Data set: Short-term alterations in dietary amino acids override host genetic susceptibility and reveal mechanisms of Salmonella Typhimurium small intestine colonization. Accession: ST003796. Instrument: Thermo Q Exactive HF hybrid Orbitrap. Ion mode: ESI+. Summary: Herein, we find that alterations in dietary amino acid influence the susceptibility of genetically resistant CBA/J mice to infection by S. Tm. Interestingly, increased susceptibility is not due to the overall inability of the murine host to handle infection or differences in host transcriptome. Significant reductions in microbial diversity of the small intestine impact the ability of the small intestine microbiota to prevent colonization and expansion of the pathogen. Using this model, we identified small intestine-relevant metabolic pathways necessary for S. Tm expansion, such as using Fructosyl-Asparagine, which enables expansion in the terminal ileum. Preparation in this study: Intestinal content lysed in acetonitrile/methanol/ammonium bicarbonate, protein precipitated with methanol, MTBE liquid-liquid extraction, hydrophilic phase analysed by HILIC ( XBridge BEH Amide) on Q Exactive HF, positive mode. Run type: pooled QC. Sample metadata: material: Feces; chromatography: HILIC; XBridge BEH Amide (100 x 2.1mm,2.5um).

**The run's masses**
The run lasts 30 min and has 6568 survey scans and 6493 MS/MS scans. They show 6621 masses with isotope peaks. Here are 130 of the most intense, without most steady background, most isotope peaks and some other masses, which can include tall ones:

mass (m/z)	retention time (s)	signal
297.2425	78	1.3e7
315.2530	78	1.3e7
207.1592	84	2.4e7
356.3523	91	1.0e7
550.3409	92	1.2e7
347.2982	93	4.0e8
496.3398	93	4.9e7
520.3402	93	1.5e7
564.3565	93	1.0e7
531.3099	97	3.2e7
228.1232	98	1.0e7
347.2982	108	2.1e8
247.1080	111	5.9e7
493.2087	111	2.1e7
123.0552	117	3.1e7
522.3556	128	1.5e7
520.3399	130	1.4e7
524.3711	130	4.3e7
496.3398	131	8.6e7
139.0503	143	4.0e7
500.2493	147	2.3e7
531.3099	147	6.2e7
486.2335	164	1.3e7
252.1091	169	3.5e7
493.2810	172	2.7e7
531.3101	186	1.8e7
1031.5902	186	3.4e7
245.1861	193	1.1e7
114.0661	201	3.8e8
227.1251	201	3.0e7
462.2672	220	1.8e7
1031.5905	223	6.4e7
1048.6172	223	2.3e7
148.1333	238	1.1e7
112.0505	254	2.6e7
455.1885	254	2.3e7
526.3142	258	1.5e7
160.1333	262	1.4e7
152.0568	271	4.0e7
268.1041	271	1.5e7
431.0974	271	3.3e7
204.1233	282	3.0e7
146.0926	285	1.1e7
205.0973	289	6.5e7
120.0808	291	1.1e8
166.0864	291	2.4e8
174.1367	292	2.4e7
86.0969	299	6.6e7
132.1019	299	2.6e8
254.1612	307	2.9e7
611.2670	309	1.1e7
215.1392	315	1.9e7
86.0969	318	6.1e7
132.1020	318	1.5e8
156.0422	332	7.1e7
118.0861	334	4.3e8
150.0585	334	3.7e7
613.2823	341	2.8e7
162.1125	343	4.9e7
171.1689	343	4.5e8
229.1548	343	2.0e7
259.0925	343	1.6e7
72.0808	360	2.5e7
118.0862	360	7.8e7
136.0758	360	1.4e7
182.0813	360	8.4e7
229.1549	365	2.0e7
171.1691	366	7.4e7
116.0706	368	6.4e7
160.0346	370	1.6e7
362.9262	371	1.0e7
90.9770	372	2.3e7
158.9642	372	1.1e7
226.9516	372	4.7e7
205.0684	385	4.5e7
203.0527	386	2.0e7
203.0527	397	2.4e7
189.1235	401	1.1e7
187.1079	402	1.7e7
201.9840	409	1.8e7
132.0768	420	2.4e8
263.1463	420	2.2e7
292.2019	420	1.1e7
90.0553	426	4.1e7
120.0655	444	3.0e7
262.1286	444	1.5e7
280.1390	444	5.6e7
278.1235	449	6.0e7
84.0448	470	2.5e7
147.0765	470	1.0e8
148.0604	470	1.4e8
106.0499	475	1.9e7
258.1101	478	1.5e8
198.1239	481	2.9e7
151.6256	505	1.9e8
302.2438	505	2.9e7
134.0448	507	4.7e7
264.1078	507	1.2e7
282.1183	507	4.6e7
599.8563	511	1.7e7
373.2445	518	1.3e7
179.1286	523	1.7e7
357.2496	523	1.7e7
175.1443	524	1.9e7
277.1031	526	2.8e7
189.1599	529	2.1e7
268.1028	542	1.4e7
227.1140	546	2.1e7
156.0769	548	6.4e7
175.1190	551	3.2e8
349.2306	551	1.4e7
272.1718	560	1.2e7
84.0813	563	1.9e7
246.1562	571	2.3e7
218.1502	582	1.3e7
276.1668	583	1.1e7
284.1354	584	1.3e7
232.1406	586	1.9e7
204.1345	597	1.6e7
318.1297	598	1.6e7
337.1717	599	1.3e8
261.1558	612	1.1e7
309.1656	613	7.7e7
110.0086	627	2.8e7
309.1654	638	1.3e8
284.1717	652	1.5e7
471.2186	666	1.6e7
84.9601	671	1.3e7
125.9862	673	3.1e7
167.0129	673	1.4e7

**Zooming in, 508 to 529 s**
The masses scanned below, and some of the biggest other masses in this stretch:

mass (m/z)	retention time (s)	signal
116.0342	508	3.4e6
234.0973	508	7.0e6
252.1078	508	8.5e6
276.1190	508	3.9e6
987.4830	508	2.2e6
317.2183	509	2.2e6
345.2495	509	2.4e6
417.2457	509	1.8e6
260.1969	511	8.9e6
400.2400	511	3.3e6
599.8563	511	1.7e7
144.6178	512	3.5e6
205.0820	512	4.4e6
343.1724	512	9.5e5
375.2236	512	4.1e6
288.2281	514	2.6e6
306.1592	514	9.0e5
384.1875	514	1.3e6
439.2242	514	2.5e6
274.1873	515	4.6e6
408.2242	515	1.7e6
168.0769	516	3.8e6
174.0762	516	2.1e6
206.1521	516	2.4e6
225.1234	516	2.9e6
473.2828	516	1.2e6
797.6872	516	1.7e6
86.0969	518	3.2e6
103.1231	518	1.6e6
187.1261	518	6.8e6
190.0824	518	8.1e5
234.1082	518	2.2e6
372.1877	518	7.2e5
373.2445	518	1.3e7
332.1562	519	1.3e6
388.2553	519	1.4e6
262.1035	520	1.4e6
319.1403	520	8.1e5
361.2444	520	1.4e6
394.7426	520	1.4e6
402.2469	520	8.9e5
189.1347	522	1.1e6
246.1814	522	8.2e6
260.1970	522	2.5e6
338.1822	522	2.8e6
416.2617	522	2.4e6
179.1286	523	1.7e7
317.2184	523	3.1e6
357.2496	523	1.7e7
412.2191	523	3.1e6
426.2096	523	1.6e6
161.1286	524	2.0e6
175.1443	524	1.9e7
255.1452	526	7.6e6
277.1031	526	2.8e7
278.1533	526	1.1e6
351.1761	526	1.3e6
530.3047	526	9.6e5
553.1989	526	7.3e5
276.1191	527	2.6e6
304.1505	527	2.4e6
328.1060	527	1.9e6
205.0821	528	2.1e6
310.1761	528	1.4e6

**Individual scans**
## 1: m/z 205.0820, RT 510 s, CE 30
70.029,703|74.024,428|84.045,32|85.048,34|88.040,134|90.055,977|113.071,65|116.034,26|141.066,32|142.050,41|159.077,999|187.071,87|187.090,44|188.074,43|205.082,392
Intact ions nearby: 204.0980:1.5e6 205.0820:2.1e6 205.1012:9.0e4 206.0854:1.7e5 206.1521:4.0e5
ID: C7H13N2O5+; most likely C7H12N2O5 as [M+H]+. No structure assigned. Confidence 0.96.
Peak assignments: m/z 205.082 C7H13N2O5+ precursor | m/z 187.071 C7H11N2O4+ | m/z 159.077 C6H11N2O3+ | m/z 142.050 C6H8NO3+ | m/z 113.071 C5H9N2O+ | m/z 90.055 C3H8NO2+ | m/z 88.040 C3H6NO2+ | m/z 74.024 C2H4NO2+ | m/z 70.029 C3H4NO+
Structure candidates for C7H12N2O5 [M+H]+, most likely first: 0.38 beta-aspartyl-alanine, CC(NC(=O)CC(N)C(=O)O)C(=O)O | 0.14 aspartylalanine, CC(NC(=O)C(N)CC(=O)O)C(=O)O | 0.03 Ala-asp, CC(N)C(=O)NC(CC(=O)O)C(=O)O | 0.45 something else

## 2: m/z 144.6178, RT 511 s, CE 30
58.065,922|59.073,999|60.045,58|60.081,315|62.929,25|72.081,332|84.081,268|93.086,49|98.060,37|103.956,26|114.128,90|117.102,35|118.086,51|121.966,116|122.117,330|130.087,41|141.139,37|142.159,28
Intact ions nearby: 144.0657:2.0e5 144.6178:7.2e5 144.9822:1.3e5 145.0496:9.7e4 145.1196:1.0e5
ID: No confident formula. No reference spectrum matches.

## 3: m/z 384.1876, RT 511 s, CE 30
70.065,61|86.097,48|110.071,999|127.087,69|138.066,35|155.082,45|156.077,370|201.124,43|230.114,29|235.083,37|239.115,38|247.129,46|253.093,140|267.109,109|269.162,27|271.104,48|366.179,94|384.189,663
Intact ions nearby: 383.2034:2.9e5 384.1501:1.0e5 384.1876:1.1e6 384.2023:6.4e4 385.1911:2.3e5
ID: [M+H]+ of C16H25N5O6; a weak lead is CC(C)CC(N)C(=O)NC(CC(=O)O)C(=O)NC(Cc1cnc[nH]1)C(=O)O or something close to it. Confidence 0.50.
Peak assignments: m/z 384.189 C16H26N5O6+ precursor | m/z 271.104 C10H15N4O5+ | m/z 267.109 C11H15N4O4+ | m/z 253.093 C10H13N4O4+ | m/z 247.129 C10H19N2O5+ | m/z 201.124 C9H17N2O3+ | m/z 156.077 C6H10N3O2+ | m/z 155.082 C7H11N2O2+ | m/z 127.087 C6H11N2O+ | m/z 110.071 C5H8N3+ | m/z 86.097 C5H12N+ | m/z 70.065 C4H8N+

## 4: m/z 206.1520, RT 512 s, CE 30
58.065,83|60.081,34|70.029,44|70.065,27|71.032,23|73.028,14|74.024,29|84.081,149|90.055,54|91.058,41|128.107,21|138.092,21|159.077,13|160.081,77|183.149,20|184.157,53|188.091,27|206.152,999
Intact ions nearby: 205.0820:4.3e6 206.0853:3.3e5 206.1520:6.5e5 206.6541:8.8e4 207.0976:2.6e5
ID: Low-mass fragments fit 128.107 C7H14NO+, 90.055 C3H8NO2+, 84.081 C5H10N+, 70.065 C4H8N+, 70.029 C3H4NO+, 60.081 C3H10N+, 58.065 C3H8N+. No confident formula. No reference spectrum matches.

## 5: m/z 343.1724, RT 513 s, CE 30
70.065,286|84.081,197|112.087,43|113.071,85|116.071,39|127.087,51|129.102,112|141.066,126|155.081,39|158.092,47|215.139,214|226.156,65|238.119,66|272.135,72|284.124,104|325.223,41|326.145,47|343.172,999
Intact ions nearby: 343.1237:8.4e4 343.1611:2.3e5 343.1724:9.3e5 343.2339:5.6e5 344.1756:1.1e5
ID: Best ion formula, uncertain: C13H23N6O5+. The call may need more than this one scan. Confidence 0.78. The spectrum may be mixed.
Peak assignments: m/z 343.172 C13H23N6O5+ precursor | m/z 284.124 C12H18N3O5+ | m/z 272.135 C10H18N5O4+ | m/z 238.119 C11H16N3O3+ | m/z 226.156 C11H20N3O2+ | m/z 215.139 C10H19N2O3+ | m/z 158.092 C6H12N3O2+ | m/z 155.081 C7H11N2O2+ | m/z 141.066 C6H9N2O2+ | m/z 129.102 C6H13N2O+ | m/z 127.087 C6H11N2O+ | m/z 116.071 C5H10NO2+ | m/z 113.071 C5H9N2O+ | m/z 112.087 C5H10N3+ | m/z 84.081 C5H10N+ | m/z 70.065 C4H8N+

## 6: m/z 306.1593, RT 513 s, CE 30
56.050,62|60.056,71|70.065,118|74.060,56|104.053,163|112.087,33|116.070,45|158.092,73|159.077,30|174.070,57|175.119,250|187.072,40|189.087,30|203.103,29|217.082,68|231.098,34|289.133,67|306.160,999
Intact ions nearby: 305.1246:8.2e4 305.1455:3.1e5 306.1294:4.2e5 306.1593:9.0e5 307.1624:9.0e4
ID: C11H24N5O3S+; most likely C11H23N5O3S as [M+H]+. No structure assigned. Confidence 0.91.
Peak assignments: m/z 306.160 C11H24N5O3S+ precursor | m/z 289.133 C11H21N4O3S+ | m/z 175.119 C6H15N4O2+ | m/z 174.070 C6H12N3OS+ | m/z 159.077 C6H11N2O3+ | m/z 158.092 C6H12N3O2+ | m/z 116.070 C5H10NO2+ | m/z 112.087 C5H10N3+ | m/z 104.053 C4H10NS+ | m/z 74.060 C3H8NO+ | m/z 70.065 C4H8N+ | m/z 56.050 C3H6N+
Structure candidates for C11H23N5O3S [M+H]+, most likely first: 0.19 methionylarginine, CSCCC(N)C(=O)NC(CCCNC(=N)N)C(=O)O | 0.10 Arginylmethionine, CSCCC(NC(=O)C(N)CCCNC(=N)N)C(=O)O | 0.71 something else

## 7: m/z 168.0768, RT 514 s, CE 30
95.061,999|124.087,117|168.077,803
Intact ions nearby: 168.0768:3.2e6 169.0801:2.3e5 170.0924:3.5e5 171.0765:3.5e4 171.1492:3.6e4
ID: Likely Spinacine, O=C(O)C1Cc2[nH]cnc2CN1 (C7H9N3O2, [M+H]+). Confidence 0.86.
Peak assignments: m/z 168.077 C7H10N3O2+ precursor | m/z 124.087 C6H10N3+ | m/z 95.061 C5H7N2+
Structure candidates for C7H9N3O2 [M+H]+, most likely first: 0.86 Spinacine, O=C(O)C1Cc2[nH]cnc2CN1 | 0.14 something else

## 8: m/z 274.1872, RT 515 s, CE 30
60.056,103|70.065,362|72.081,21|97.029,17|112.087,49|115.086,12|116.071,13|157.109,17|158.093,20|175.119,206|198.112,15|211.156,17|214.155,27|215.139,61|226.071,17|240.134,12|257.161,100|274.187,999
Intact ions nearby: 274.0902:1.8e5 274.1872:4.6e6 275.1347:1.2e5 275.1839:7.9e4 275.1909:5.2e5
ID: C11H24N5O3+; most likely C11H23N5O3 as [M+H]+. No structure assigned. Confidence 0.99.
Peak assignments: m/z 274.187 C11H24N5O3+ precursor | m/z 257.161 C11H21N4O3+ | m/z 215.139 C10H19N2O3+ | m/z 214.155 C10H20N3O2+ | m/z 211.156 C10H19N4O+ | m/z 175.119 C6H15N4O2+ | m/z 158.093 C6H12N3O2+ | m/z 157.109 C6H13N4O+ | m/z 112.087 C5H10N3+ | m/z 97.029 C5H5O2+ | m/z 72.081 C4H10N+ | m/z 70.065 C4H8N+
Structure candidates for C11H23N5O3 [M+H]+, most likely first: 0.20 Arg-Val, CC(C)C(NC(=O)C(N)CCCNC(=N)N)C(=O)O | 0.80 something else

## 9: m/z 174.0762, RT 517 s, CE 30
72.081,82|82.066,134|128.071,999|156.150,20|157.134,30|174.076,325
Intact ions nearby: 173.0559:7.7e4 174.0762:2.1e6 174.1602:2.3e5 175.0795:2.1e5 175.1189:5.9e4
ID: C7H12NO4+; most likely C7H11NO4 as [M+H]+. No structure assigned. Confidence 0.97.
Peak assignments: m/z 174.076 C7H12NO4+ precursor | m/z 128.071 C6H10NO2+ | m/z 82.066 C5H8N+ | m/z 72.081 C4H10N+

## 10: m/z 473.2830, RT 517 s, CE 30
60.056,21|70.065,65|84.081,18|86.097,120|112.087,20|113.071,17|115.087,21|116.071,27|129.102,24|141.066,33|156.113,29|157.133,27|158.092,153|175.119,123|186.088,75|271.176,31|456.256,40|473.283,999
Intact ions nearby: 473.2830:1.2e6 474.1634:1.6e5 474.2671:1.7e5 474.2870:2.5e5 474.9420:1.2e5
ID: C19H37N8O6+; most likely C19H36N8O6 as [M+H]+. No structure assigned. Confidence 0.99.
Peak assignments: m/z 473.283 C19H37N8O6+ precursor | m/z 456.256 C19H34N7O6+ | m/z 271.176 C10H21N7O2+• | m/z 186.088 C7H12N3O3+ | m/z 175.119 C6H15N4O2+ | m/z 158.092 C6H12N3O2+ | m/z 157.133 C8H17N2O+ | m/z 156.113 C7H14N3O+ | m/z 141.066 C6H9N2O2+ | m/z 129.102 C6H13N2O+ | m/z 116.071 C5H10NO2+ | m/z 115.087 C5H11N2O+ | m/z 113.071 C5H9N2O+ | m/z 112.087 C5H10N3+ | m/z 86.097 C5H12N+ | m/z 84.081 C5H10N+ | m/z 70.065 C4H8N+

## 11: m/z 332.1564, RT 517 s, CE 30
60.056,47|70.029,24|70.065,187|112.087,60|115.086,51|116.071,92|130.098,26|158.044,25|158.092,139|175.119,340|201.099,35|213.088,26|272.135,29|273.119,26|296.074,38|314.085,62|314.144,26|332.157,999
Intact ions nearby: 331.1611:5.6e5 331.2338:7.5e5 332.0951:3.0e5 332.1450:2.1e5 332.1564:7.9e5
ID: C12H22N5O6+; most likely C12H21N5O6 as [M+H]+. No structure assigned. Confidence 0.97.
Peak assignments: m/z 332.157 C12H22N5O6+ precursor | m/z 273.119 C10H17N4O5+ | m/z 213.088 C9H13N2O4+ | m/z 201.099 C7H13N4O3+ | m/z 175.119 C6H15N4O2+ | m/z 158.092 C6H12N3O2+ | m/z 130.098 C5H12N3O+ | m/z 116.071 C5H10NO2+ | m/z 115.086 C5H11N2O+ | m/z 112.087 C5H10N3+ | m/z 70.065 C4H8N+ | m/z 70.029 C3H4NO+

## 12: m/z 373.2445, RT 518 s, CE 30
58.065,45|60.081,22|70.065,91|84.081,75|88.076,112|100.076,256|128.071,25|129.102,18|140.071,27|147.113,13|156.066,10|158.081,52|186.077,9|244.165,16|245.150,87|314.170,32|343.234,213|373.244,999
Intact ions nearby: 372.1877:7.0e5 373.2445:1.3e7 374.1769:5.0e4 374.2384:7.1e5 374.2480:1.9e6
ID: The ion is C17H33N4O5+. Confidence 0.93.
Peak assignments: m/z 373.244 C17H33N4O5+ precursor | m/z 343.234 C16H31N4O4+ | m/z 314.170 C14H24N3O5+ | m/z 245.150 C11H21N2O4+ | m/z 244.165 C11H22N3O3+ | m/z 158.081 C7H12NO3+ | m/z 147.113 C6H15N2O2+ | m/z 140.071 C7H10NO2+ | m/z 129.102 C6H13N2O+ | m/z 128.071 C6H10NO2+ | m/z 100.076 C5H10NO+ | m/z 88.076 C4H10NO+ | m/z 84.081 C5H10N+ | m/z 70.065 C4H8N+ | m/z 60.081 C3H10N+ | m/z 58.065 C3H8N+

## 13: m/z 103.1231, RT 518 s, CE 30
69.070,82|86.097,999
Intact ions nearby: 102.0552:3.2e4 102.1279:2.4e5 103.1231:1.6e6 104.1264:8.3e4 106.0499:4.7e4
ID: The ion is C5H15N2+. Possibly formed in the source. Confidence 1.00.
Peak assignments: m/z 86.097 C5H12N+

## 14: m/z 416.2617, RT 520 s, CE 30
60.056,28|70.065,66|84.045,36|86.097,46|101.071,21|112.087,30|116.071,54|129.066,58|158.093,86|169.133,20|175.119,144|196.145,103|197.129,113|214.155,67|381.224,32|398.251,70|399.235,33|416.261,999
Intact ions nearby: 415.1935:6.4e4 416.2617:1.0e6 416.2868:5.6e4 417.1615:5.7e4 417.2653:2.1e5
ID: The ion is C17H34N7O5+. Confidence 0.99.
Peak assignments: m/z 416.261 C17H34N7O5+ precursor | m/z 399.235 C17H31N6O5+ | m/z 398.251 C17H32N7O4+ | m/z 381.224 C17H29N6O4+ | m/z 214.155 C10H20N3O2+ | m/z 197.129 C10H17N2O2+ | m/z 196.145 C10H18N3O+ | m/z 175.119 C6H15N4O2+ | m/z 169.133 C9H17N2O+ | m/z 158.093 C6H12N3O2+ | m/z 129.066 C5H9N2O2+ | m/z 116.071 C5H10NO2+ | m/z 112.087 C5H10N3+ | m/z 101.071 C4H9N2O+ | m/z 86.097 C5H12N+ | m/z 84.045 C4H6NO+ | m/z 70.065 C4H8N+

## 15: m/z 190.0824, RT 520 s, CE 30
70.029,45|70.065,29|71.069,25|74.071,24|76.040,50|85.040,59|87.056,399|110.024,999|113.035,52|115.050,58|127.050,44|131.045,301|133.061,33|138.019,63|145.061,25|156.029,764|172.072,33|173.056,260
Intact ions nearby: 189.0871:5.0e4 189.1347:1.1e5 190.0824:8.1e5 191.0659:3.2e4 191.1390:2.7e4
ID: [M+H]+ of C6H11N3O4; a weak lead is Asn-Gly, NC(=O)CC(N)C(=O)NCC(=O)O or something close to it. Confidence 0.66. Likely class: Carboxylic acids and derivatives.
Peak assignments: m/z 173.056 C6H9N2O4+ | m/z 131.045 C4H7N2O3+ | m/z 127.050 C5H7N2O2+ | m/z 115.050 C4H7N2O2+ | m/z 113.035 C4H5N2O2+ | m/z 110.024 C5H4NO2+ | m/z 87.056 C3H7N2O+ | m/z 85.040 C3H5N2O+ | m/z 76.040 C2H6NO2+ | m/z 70.029 C3H4NO+

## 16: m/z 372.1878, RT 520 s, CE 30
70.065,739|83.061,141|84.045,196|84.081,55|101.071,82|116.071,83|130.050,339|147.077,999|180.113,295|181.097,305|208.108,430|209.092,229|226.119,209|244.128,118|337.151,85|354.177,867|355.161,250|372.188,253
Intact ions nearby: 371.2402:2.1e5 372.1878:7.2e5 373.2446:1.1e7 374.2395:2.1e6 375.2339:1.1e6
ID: C15H26N5O6+; most likely C15H25N5O6 as [M+H]+. No structure assigned. Confidence 0.98.
Peak assignments: m/z 372.188 C15H26N5O6+ precursor | m/z 355.161 C15H23N4O6+ | m/z 354.177 C15H24N5O5+ | m/z 337.151 C15H21N4O5+ | m/z 226.119 C10H16N3O3+ | m/z 209.092 C10H13N2O3+ | m/z 208.108 C10H14N3O2+ | m/z 181.097 C9H13N2O2+ | m/z 180.113 C9H14N3O+ | m/z 147.077 C5H11N2O3+ | m/z 130.050 C5H8NO3+ | m/z 116.071 C5H10NO2+ | m/z 101.071 C4H9N2O+ | m/z 84.081 C5H10N+ | m/z 84.045 C4H6NO+ | m/z 83.061 C4H7N2+ | m/z 70.065 C4H8N+
Structure candidates for C15H25N5O6 [M+H]+, most likely first: 0.14 Gln-Gln-Pro, NC(=O)CCC(N)C(=O)NC(CCC(N)=O)C(=O)N1CCCC1C(=O)O | 0.04 Gln-Pro-Gln, NC(=O)CCC(N)C(=O)N1CCCC1C(=O)NC(CCC(N)=O)C(=O)O | 0.82 something else

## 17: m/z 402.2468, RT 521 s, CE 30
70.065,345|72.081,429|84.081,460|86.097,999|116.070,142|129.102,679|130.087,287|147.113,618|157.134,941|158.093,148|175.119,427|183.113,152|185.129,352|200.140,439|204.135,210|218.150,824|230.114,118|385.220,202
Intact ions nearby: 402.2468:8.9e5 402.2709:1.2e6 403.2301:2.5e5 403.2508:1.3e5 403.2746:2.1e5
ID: [M+H]+ of C16H31N7O5; a weak lead is asparagylisoleucylarginine, CCC(C)C(NC(=O)C(N)CC(N)=O)C(=O)NC(CCCN=C(N)N)C(=O)O or something close to it. Confidence 0.51. The spectrum may be mixed.
Peak assignments: m/z 385.220 C16H29N6O5+ | m/z 230.114 C9H16N3O4+ | m/z 218.150 C9H20N3O3+ | m/z 204.135 C8H18N3O3+ | m/z 200.140 C9H18N3O2+ | m/z 185.129 C9H17N2O2+ | m/z 183.113 C9H15N2O2+ | m/z 175.119 C6H15N4O2+ | m/z 158.093 C6H12N3O2+ | m/z 157.134 C8H17N2O+ | m/z 147.113 C6H15N2O2+ | m/z 130.087 C6H12NO2+ | m/z 129.102 C6H13N2O+ | m/z 116.070 C5H10NO2+ | m/z 86.097 C5H12N+ | m/z 84.081 C5H10N+ | m/z 72.081 C4H10N+ | m/z 70.065 C4H8N+

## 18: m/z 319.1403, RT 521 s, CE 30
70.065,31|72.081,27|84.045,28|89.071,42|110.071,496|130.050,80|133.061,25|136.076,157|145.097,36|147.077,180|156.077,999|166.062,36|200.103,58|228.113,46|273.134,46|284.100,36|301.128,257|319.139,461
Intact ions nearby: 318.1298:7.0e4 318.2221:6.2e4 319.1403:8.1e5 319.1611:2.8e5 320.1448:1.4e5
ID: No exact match. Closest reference: Ser-His, NC(CO)C(=O)NC(Cc1cnc[nH]1)C(=O)O ([M+H]+ 243.1088), shifted by +76.0313 (+C6H4). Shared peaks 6, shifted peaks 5. That gives C15H18N4O4 ([M+H]+). Treat the relationship as a lead only.
Peak assignments: m/z 319.139 C15H19N4O4+ precursor | m/z 273.134 C14H17N4O2+ | m/z 228.113 C13H14N3O+ | m/z 156.077 C6H10N3O2+ | m/z 136.076 C8H10NO+ | m/z 110.071 C5H8N3+

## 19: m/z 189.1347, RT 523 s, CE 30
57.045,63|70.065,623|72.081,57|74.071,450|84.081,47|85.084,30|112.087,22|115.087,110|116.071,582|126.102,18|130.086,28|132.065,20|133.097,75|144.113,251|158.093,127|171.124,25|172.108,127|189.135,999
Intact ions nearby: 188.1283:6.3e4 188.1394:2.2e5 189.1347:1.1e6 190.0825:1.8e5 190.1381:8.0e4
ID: Neutral formula C7H16N4O2 ([M+H]+); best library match Targinine, SMILES CNC(=N)NCCCC(N)C(=O)O.
Peak assignments: m/z 189.135 C7H17N4O2+ precursor | m/z 172.108 C7H14N3O2+ | m/z 171.124 C7H15N4O+ | m/z 158.093 C6H12N3O2+ | m/z 144.113 C6H14N3O+ | m/z 133.097 C5H13N2O2+ (*NCCCC(N)C(=O)O) | m/z 126.102 C6H12N3+ | m/z 116.071 C5H10NO2+ (*CCCC(N)C(=O)O) | m/z 115.087 C5H11N2O+ | m/z 112.087 C5H10N3+ | m/z 72.081 C4H10N+ | m/z 70.065 C4H8N+ | m/z 57.045 C2H5N2+

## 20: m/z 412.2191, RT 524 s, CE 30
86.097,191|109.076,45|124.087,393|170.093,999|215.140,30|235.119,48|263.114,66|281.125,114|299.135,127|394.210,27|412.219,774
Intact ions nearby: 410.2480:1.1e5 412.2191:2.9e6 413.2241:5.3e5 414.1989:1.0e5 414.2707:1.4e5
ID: C18H30N5O6+; most likely C18H29N5O6 as [M+H]+. No structure assigned. Confidence 0.94.
Peak assignments: m/z 412.219 C18H30N5O6+ precursor | m/z 299.135 C12H19N4O5+ | m/z 281.125 C12H17N4O4+ | m/z 263.114 C12H15N4O3+ | m/z 235.119 C11H15N4O2+ | m/z 170.093 C7H12N3O2+ | m/z 124.087 C6H10N3+ | m/z 109.076 C6H9N2+ | m/z 86.097 C5H12N+
Structure candidates for C18H29N5O6 [M+H]+, most likely first: 0.08 CCC(C)C(N)C(=O)NC(CCC(=O)O)C(=O)NC(Cc1cn(C)cn1)C(=O)O (in silico) | 0.06 CC(C)CC(N)C(=O)NC(CCC(=O)O)C(=O)NC(Cc1cn(C)cn1)C(=O)O (in silico) | 0.86 something else

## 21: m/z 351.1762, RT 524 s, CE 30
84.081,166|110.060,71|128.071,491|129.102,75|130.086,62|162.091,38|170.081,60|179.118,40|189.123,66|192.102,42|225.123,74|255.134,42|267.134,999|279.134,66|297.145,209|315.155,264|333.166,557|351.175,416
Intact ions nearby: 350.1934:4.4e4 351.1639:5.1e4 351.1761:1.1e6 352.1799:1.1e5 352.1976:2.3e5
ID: C14H27N2O8+; most likely C14H26N2O8 as [M+H]+. No structure assigned. Confidence 0.99.
Peak assignments: m/z 351.175 C14H27N2O8+ precursor | m/z 333.166 C14H25N2O7+ | m/z 315.155 C14H23N2O6+ | m/z 297.145 C14H21N2O5+ | m/z 279.134 C14H19N2O4+ | m/z 267.134 C13H19N2O4+ | m/z 255.134 C12H19N2O4+ | m/z 225.123 C11H17N2O3+ | m/z 192.102 C11H14NO2+ | m/z 189.123 C8H17N2O3+ | m/z 179.118 C10H15N2O+ | m/z 170.081 C8H12NO3+ | m/z 130.086 C6H12NO2+ | m/z 129.102 C6H13N2O+ | m/z 128.071 C6H10NO2+ | m/z 110.060 C6H8NO+ | m/z 84.081 C5H10N+

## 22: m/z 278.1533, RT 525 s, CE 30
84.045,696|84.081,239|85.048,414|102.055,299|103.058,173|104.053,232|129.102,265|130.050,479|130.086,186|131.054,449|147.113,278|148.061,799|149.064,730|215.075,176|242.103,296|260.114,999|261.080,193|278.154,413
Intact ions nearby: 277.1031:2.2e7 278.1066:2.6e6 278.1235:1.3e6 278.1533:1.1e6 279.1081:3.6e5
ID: Low-mass fragments fit 147.113 C6H15N2O2+, 130.086 C6H12NO2+, 130.050 C5H8NO3+, 129.102 C6H13N2O+, 102.055 C4H8NO2+, 84.081 C5H10N+, 84.045 C4H6NO+. No confident formula. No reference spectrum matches. The spectrum may be mixed.

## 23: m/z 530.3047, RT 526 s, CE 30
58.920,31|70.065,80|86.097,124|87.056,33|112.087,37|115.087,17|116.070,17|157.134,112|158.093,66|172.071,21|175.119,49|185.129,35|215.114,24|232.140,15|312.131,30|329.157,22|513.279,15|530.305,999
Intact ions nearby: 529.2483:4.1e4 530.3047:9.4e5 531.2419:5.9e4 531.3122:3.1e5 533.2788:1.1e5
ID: Precursor loses NH3 to 513.279. Low-mass fragments fit 158.093 C6H12N3O2+, 157.134 C8H17N2O+, 116.070 C5H10NO2+, 115.087 C5H11N2O+, 112.087 C5H10N3+, 86.097 C5H12N+, 70.065 C4H8N+. Ranked ion formulas (unconfirmed): C21H40N9O7+, score 0.30. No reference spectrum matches.

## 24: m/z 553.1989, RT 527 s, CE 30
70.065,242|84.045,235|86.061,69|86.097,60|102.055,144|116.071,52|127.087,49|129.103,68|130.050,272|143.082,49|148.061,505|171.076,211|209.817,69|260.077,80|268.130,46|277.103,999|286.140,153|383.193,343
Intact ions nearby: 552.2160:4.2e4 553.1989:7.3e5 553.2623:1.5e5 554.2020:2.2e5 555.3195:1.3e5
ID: Tentatively .gamma.-Glutamyl-L-glutamic Acid, NC(CCC(=O)NC(CCC(=O)O)C(=O)O)C(=O)O (C10H16N2O7, [2M+H]+). Another ion of the same compound would help confirm this. Confidence 0.65.
Peak assignments: m/z 383.193 C17H27N4O6+ | m/z 286.140 C12H20N3O5+ | m/z 277.103 C10H17N2O7+ | m/z 260.077 C10H14NO7+ | m/z 171.076 C7H11N2O3+ | m/z 148.061 C5H10NO4+ | m/z 143.082 C6H11N2O2+ | m/z 130.050 C5H8NO3+ | m/z 129.103 C6H13N2O+ | m/z 127.087 C6H11N2O+ | m/z 116.071 C5H10NO2+ | m/z 102.055 C4H8NO2+ | m/z 86.097 C5H12N+ | m/z 86.061 C4H8NO+ | m/z 84.045 C4H6NO+ | m/z 70.065 C4H8N+

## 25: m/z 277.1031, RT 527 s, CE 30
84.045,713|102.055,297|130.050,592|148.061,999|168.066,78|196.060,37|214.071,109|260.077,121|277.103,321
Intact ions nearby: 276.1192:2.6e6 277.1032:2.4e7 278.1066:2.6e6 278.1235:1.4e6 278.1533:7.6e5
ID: Comes out with scan 24, and together they fit one molecule, C10H16N2O7, as [2M+H]+ there and [M+H]+ here. [M+H]+ of .gamma.-Glutamyl-L-glutamic Acid (C10H16N2O7); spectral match. NC(CCC(=O)NC(CCC(=O)O)C(=O)O)C(=O)O.
Peak assignments: m/z 277.103 C10H17N2O7+ precursor | m/z 260.077 C10H14NO7+ | m/z 214.071 C9H12NO5+ | m/z 196.060 C9H10NO4+ | m/z 168.066 C8H10NO3+ | m/z 148.061 C5H10NO4+ (*NC(CCC(=O)O)C(=O)O) | m/z 130.050 C5H8NO3+ (*C(=O)CCC(N)C(=O)O) | m/z 102.055 C4H8NO2+ (*CCC(N)C(=O)O) | m/z 84.045 C4H6NO+

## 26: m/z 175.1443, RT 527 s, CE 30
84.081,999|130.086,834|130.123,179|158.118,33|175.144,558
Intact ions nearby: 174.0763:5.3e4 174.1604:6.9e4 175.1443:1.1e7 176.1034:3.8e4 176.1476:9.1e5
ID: C8H19N2O2+; most likely C8H18N2O2 as [M+H]+. No structure assigned. Confidence 0.81.
Peak assignments: m/z 175.144 C8H19N2O2+ precursor | m/z 130.123 C7H16NO+ | m/z 130.086 C6H12NO2+ | m/z 84.081 C5H10N+
Structure candidates for C8H18N2O2 [M+H]+, most likely first: 0.38 N6,N6-Dimethyllysine, CN(C)CCCCC(N)C(=O)O | 0.05 2-amino-6-(ethylamino)hexanoic acid, CCNCCCCC(N)C(=O)O | 0.57 something else

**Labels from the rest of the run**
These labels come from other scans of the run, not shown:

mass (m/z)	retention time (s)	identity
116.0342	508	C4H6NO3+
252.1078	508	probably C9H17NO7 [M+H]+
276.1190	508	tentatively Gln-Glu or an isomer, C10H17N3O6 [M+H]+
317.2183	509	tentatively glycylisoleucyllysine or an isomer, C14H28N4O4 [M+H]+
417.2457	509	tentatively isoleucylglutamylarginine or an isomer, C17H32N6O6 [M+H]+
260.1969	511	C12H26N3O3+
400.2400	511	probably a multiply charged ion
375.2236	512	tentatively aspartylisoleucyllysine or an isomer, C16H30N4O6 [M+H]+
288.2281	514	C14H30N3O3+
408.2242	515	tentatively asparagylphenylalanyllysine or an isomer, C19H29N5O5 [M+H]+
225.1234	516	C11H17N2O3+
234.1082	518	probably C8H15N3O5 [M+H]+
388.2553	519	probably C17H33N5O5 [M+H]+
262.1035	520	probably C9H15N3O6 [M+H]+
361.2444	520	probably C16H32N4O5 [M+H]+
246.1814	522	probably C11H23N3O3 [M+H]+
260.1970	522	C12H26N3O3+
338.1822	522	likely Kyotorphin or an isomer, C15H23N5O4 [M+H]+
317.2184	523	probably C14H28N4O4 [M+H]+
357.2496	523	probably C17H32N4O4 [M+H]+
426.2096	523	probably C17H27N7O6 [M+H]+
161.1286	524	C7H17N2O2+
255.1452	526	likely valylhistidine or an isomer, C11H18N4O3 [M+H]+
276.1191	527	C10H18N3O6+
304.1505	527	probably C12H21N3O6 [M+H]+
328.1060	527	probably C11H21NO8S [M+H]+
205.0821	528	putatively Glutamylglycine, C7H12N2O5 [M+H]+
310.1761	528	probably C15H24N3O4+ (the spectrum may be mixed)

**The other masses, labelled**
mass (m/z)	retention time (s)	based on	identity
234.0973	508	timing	probably [M+H-H2O]+ of the molecule that gives 252.1078 (C9H17NO7)
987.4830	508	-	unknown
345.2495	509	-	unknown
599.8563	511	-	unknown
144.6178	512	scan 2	unknown
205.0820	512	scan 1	probably C7H12N2O5 [M+H]+
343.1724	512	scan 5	tentatively C13H23N6O5+ (the spectrum may be mixed)
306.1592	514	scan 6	probably C11H23N5O3S [M+H]+
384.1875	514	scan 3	tentatively CC(C)CC(N)C(=O)NC(CC(=O)O)C(=O)NC(Cc1cnc[nH]1)C(=O)O or an isomer, C16H25N5O6 [M+H]+
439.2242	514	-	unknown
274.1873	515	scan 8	probably C11H23N5O3 [M+H]+
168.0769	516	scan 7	likely Spinacine, C7H9N3O2 [M+H]+
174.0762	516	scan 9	probably C7H11NO4 [M+H]+
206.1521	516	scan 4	unknown
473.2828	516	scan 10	probably C19H36N8O6 [M+H]+
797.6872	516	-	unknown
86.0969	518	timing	probably an in-source fragment of the molecule that gives 103.1231 (C5H15N2+)
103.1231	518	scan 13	C5H15N2+
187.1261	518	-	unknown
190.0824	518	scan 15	tentatively Asn-Gly or an isomer, C6H11N3O4 [M+H]+
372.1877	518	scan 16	probably C15H25N5O6 [M+H]+
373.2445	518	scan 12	C17H33N4O5+
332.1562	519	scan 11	probably C12H21N5O6 [M+H]+
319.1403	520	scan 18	probably C15H18N4O4 [M+H]+
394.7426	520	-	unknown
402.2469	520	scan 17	tentatively asparagylisoleucylarginine or an isomer, C16H31N7O5 [M+H]+ (the spectrum may be mixed)
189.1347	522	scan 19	putatively Targinine, C7H16N4O2 [M+H]+
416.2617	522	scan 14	C17H34N7O5+
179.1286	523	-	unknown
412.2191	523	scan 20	probably C18H29N5O6 [M+H]+
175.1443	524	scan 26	probably C8H18N2O2 [M+H]+
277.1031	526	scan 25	putatively .gamma.-Glutamyl-L-glutamic Acid, C10H16N2O7 [M+H]+
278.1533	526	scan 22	unknown
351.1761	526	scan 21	probably C14H26N2O8 [M+H]+
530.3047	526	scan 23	unknown
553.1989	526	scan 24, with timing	probably [2M+H]+ of the molecule that gives 277.1031 (putatively .gamma.-Glutamyl-L-glutamic Acid)

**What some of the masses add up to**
- At 508 s, 2 masses probably come from one molecule, C9H17NO7: 252.1078 [M+H]+ and 234.0973 [M+H-H2O]+.
- At 526 s, 2 masses probably come from one molecule, putatively .gamma.-Glutamyl-L-glutamic Acid (C10H16N2O7): 277.1031 [M+H]+ and 553.1989 [2M+H]+.